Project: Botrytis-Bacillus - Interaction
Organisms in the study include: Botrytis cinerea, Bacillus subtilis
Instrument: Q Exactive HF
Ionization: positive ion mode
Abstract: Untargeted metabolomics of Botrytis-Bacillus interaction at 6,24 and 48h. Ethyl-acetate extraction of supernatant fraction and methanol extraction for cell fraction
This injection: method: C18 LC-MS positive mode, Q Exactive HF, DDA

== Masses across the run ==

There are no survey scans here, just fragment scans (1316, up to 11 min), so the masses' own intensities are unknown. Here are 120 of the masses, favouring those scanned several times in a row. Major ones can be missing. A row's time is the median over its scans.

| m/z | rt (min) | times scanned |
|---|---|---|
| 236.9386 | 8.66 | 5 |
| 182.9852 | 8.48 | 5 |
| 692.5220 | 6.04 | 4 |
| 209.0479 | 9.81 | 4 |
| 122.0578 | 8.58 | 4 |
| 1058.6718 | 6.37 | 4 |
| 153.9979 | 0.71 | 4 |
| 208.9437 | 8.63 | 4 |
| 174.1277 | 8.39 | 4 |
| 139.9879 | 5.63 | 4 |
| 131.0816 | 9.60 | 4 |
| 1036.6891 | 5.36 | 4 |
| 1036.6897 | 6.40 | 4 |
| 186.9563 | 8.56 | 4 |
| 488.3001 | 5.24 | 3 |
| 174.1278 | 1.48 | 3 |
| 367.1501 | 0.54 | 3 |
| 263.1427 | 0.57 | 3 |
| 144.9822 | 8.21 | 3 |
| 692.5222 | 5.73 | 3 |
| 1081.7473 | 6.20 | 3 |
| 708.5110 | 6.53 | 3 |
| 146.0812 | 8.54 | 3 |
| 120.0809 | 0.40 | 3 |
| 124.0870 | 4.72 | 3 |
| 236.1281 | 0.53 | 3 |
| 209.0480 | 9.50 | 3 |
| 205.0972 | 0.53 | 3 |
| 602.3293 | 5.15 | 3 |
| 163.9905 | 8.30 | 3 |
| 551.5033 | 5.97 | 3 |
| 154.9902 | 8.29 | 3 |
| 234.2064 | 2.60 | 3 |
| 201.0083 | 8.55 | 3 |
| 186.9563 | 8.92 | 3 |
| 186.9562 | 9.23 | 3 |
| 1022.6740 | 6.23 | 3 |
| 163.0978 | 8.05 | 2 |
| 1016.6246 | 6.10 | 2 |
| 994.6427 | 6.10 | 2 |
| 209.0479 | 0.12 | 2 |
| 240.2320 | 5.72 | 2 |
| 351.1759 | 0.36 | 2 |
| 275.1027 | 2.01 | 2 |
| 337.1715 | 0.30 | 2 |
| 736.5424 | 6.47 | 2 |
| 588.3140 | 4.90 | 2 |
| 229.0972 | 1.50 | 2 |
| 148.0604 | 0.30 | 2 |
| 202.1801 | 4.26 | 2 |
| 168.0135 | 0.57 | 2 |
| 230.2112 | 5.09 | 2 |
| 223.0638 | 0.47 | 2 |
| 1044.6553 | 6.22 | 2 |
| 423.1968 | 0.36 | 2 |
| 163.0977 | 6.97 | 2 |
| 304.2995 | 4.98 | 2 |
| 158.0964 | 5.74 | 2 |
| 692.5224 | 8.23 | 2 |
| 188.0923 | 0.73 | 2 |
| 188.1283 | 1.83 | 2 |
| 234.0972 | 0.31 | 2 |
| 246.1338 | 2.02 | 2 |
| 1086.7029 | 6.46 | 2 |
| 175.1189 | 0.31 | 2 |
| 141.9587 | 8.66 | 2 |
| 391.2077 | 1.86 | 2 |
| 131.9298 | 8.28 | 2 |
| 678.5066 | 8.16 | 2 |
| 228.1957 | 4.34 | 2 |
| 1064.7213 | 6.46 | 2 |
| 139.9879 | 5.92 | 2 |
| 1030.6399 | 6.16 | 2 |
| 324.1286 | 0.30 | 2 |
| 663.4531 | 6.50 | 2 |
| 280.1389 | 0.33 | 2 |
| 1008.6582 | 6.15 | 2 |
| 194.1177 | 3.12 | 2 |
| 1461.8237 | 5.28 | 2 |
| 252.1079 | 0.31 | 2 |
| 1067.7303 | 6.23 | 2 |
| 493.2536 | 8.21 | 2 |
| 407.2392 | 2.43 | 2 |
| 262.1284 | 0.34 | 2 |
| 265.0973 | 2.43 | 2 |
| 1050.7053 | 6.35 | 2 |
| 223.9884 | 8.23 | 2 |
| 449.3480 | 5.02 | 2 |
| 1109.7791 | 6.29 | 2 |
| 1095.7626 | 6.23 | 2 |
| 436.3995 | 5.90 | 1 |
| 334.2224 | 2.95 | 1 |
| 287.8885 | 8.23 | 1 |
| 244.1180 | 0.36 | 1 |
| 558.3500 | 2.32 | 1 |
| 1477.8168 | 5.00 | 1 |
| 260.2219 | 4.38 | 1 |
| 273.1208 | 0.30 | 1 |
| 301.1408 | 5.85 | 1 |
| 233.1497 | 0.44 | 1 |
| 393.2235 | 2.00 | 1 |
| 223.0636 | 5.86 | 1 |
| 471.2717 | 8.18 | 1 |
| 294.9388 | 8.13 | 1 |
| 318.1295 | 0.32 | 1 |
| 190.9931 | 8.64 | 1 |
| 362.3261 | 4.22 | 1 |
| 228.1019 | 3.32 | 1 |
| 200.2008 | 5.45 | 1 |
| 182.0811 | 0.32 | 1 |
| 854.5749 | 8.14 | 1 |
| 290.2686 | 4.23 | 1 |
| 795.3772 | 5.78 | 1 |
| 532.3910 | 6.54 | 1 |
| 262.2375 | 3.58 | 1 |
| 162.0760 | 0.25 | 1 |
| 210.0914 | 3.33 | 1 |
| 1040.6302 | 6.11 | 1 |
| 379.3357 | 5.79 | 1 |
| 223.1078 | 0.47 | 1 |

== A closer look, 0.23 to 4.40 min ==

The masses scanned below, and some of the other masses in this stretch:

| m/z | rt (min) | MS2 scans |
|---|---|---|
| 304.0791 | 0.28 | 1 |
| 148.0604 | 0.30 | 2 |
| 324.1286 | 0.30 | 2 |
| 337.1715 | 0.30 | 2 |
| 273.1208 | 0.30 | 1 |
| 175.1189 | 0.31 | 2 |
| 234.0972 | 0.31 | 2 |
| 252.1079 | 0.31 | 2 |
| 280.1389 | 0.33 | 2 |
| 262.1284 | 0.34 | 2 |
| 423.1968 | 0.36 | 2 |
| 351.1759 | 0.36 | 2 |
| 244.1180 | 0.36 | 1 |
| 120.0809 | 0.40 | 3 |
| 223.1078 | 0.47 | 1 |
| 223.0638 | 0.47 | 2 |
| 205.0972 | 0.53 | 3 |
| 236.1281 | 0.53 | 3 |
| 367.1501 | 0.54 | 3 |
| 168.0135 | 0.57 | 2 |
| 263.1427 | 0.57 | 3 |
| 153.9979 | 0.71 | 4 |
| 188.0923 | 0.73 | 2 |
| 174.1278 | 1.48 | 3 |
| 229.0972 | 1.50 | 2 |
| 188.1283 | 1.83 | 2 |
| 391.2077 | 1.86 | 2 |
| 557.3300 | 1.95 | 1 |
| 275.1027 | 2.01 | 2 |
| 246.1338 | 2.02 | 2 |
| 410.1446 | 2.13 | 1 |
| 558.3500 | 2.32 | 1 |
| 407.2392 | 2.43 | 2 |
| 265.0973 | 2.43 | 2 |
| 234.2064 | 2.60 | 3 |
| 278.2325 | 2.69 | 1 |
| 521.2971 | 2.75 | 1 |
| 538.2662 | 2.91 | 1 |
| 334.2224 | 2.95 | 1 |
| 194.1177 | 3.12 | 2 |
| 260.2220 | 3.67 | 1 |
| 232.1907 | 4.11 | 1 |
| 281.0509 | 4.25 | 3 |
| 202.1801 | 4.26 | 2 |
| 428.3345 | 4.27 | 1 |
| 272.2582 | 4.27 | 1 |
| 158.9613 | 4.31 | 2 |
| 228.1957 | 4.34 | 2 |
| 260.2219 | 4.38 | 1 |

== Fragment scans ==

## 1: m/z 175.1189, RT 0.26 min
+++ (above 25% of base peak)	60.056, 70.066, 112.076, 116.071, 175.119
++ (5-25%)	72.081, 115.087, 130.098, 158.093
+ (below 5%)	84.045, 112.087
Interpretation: Assigned ions: 158.093 C6H12N3O2+, 130.098 C5H12N3O+, 116.071 C5H10NO2+, 70.066 C4H8N+. Ion formula C6H15N4O2+; adduct and structure open. Likely class: Carboxylic acids and derivatives.

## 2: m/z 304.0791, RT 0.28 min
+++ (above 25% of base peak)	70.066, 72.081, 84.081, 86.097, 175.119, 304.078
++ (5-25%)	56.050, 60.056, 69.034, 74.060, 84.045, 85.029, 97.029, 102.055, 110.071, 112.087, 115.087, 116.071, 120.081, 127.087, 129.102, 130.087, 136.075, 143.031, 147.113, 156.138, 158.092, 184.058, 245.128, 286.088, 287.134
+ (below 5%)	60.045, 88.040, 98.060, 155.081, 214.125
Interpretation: Ion formula C13H15NNaO6+; adduct and structure open. This ion alone may not settle the call.

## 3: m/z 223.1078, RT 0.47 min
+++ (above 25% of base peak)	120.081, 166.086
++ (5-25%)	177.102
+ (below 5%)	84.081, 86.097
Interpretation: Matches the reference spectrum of Glycyl-L-phenylalanine. Formula C11H14N2O3, ion [M+H]+, structure NCC(=O)NC(Cc1ccccc1)C(=O)O. (Carboxylic acids and derivatives)

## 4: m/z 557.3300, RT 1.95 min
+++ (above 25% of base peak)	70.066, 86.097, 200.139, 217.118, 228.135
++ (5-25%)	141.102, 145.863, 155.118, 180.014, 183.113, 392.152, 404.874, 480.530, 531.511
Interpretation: Ion C25H45N6O8+, likely [M+H]+ of C25H44N6O8; structure open. Likely class: Polypeptides.

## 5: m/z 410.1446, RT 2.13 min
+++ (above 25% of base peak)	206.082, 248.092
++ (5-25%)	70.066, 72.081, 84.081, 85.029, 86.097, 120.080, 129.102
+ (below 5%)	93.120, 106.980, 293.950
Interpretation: Ion formula probably C19H24NO9+.

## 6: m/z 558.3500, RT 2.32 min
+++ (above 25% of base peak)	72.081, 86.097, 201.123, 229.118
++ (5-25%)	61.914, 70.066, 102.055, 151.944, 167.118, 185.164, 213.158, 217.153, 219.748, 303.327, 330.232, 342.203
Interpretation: Ion C26H48N5O8+, likely [M+H]+ of C26H47N5O8; structure open. Likely class: Carboxylic acids and derivatives.

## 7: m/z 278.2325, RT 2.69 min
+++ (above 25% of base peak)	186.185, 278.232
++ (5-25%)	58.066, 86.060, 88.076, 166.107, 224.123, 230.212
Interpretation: Ion C14H32NO4+, likely [M+H]+ of C14H31NO4; structure open. Likely class: Organonitrogen compounds.
Ranked candidates for C14H31NO4 [M+H]+:
- CCCCCCCC[N+]([O-])(CCO)CCOCCO (in silico) 18%
- 3-[2,3-dihydroxypropyl(octyl)amino]propane-1,2-diol, CCCCCCCCN(CC(O)CO)CC(O)CO 4%
- not listed 78%

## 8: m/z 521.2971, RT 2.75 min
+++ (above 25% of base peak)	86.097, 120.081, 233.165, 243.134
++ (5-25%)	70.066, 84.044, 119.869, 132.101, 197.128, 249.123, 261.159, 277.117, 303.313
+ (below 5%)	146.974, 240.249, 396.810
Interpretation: Ion C26H41N4O7+, likely [M+H]+ of C26H40N4O7; structure open.

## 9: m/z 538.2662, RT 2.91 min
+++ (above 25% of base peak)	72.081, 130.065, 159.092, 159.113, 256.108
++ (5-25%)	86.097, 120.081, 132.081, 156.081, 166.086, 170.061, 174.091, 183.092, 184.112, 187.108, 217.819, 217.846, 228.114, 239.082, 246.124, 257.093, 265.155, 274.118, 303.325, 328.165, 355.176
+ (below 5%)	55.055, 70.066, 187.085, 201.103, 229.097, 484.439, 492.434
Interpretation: Ion C28H36N5O6+, likely [M+H]+ of C28H35N5O6; structure open. Likely class: Polypeptides.
Ranked candidates for C28H35N5O6 [M+H]+:
- CC(C)C(NC(=O)C(CO)NC(=O)C(N)Cc1c[nH]c2ccccc12)C(=O)NC(Cc1ccccc1)C(=O)O (in silico) 22%
- not listed 78%

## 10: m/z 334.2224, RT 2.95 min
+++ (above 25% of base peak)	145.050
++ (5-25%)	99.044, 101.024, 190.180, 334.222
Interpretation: Ion formula C16H32NO6+; adduct and structure open.

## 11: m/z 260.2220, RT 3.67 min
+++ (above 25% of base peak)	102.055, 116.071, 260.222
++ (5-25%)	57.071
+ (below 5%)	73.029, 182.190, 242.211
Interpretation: Fragment formulas: 242.211 C14H28NO2+, 182.190 C12H24N+, 116.071 C5H10NO2+, 102.055 C4H8NO2+, 73.029 C3H5O2+, 57.071 C4H9+. Ion C14H30NO3+, likely [M+H]+ of C14H29NO3; structure open.

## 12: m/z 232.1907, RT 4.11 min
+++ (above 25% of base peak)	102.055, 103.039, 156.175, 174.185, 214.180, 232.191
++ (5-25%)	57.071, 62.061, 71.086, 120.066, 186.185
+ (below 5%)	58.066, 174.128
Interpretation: Ion C12H26NO3+, likely [M+H]+ of C12H25NO3; structure open. Likely class: Carboxylic acids and derivatives.
Ranked candidates for C12H25NO3 [M+H]+:
- CCCCCCCCN(CCO)C(=O)CO (in silico) 12%
- not listed 88%

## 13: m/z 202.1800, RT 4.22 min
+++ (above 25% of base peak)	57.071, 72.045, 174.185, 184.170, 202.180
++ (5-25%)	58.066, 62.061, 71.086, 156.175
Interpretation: Assigned ions: 184.170 C11H22NO+, 174.185 C10H24NO+, 72.045 C3H6NO+, 57.071 C4H9+. Ion C11H24NO2+, likely [M+H]+ of C11H23NO2; structure open. Likely class: Carboxylic acids and derivatives.
Ranked candidates for C11H23NO2 [M+H]+:
- CCCCCCCCN(C=O)CCO (in silico) 19%
- not listed 81%

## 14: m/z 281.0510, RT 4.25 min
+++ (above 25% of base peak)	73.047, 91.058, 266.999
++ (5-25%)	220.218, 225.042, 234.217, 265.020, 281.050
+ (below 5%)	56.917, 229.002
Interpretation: Likely siloxane background ion.

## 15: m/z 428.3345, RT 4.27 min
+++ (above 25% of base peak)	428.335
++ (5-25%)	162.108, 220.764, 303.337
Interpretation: Ion formula C22H47NNaO5+; adduct and structure open. This ion alone may not settle the call.

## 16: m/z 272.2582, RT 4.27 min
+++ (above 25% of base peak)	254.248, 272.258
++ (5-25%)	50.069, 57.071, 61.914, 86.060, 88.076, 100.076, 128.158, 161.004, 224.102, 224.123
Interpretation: Neutral losses: H2O to 254.248. Assigned ions: 254.248 C16H32NO+, 100.076 C5H10NO+, 88.076 C4H10NO+, 86.060 C4H8NO+, 57.071 C4H9+. Ion C16H34NO2+, likely [M+H]+ of C16H33NO2; structure open.
Ranked candidates for C16H33NO2 [M+H]+:
- CCCCCCCCCCCCN1CCOC(O)C1 (in silico) 11%
- not listed 89%

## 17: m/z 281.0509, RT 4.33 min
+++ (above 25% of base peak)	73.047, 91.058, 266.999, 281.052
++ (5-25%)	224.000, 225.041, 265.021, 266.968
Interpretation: Likely siloxane background ion.

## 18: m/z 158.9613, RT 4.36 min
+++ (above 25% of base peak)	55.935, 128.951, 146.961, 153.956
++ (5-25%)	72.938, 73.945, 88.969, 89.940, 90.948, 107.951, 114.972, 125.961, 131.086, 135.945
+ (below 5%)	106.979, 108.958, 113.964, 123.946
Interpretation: Likely salt cluster ion.

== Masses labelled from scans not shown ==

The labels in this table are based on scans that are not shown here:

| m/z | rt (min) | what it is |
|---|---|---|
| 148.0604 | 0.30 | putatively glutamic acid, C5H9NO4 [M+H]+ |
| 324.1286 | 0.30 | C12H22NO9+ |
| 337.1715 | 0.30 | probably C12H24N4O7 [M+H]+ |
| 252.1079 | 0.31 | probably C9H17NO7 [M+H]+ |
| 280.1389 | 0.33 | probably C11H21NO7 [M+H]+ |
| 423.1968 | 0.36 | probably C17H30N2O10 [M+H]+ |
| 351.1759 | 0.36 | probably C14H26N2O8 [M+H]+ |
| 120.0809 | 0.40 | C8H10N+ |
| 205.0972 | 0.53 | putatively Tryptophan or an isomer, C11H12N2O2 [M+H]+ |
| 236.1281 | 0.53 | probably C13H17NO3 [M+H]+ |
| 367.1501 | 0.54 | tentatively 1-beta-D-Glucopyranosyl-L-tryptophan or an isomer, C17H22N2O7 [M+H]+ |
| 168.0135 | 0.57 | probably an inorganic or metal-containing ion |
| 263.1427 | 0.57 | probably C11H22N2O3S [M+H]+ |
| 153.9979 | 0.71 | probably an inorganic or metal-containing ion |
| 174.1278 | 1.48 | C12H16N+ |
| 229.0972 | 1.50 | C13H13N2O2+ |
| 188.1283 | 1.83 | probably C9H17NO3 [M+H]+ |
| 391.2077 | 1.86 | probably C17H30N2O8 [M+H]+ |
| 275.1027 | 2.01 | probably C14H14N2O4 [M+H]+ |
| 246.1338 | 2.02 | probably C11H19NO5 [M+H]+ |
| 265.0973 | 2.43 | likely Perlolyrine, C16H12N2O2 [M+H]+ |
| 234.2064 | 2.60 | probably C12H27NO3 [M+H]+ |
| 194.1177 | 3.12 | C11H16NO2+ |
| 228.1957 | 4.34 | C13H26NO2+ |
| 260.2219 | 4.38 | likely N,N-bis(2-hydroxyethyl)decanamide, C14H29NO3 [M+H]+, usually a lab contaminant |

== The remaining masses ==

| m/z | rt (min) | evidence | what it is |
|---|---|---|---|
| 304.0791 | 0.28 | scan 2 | probably C13H15NNaO6+ |
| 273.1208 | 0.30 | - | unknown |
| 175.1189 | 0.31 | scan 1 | C6H15N4O2+ |
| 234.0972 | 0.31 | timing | probably [M+H-H2O]+ of the molecule that gives 252.1079 (C9H17NO7) |
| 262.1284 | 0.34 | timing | probably [M+H-H2O]+ of the molecule that gives 280.1389 (C11H21NO7) |
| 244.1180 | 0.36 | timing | probably [M+H-2H2O]+ of the molecule that gives 280.1389 (C11H21NO7) |
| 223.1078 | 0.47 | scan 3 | putatively Glycyl-L-phenylalanine, C11H14N2O3 [M+H]+ |
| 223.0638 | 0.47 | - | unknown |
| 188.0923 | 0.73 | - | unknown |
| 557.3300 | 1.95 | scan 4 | probably C25H44N6O8 [M+H]+ |
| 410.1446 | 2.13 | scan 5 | tentatively C19H24NO9+ |
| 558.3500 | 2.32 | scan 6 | probably C26H47N5O8 [M+H]+ |
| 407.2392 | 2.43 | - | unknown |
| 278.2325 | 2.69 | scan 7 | probably C14H31NO4 [M+H]+ |
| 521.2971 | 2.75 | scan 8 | probably C26H40N4O7 [M+H]+ |
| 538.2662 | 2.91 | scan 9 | probably C28H35N5O6 [M+H]+ |
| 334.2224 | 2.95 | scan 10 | C16H32NO6+ |
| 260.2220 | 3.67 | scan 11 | probably C14H29NO3 [M+H]+ |
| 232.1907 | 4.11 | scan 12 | probably C12H25NO3 [M+H]+ |
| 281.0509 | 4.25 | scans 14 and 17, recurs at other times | probably a siloxane background ion (perhaps background, or a peak's tail) |
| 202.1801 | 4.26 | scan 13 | probably C11H23NO2 [M+H]+ |
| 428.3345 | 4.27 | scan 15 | probably C22H47NNaO5+ |
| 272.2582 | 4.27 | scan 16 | probably C16H33NO2 [M+H]+ |
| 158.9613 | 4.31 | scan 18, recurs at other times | probably a salt cluster ion (perhaps background, or a peak's tail) |

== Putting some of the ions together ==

- At 0.31 min, 2 masses probably come from one molecule, C9H17NO7: 252.1079 [M+H]+ and 234.0972 [M+H-H2O]+.
- At 0.33 min, 3 masses probably come from one molecule, C11H21NO7: 280.1389 [M+H]+, 262.1284 [M+H-H2O]+ and 244.1180 [M+H-2H2O]+.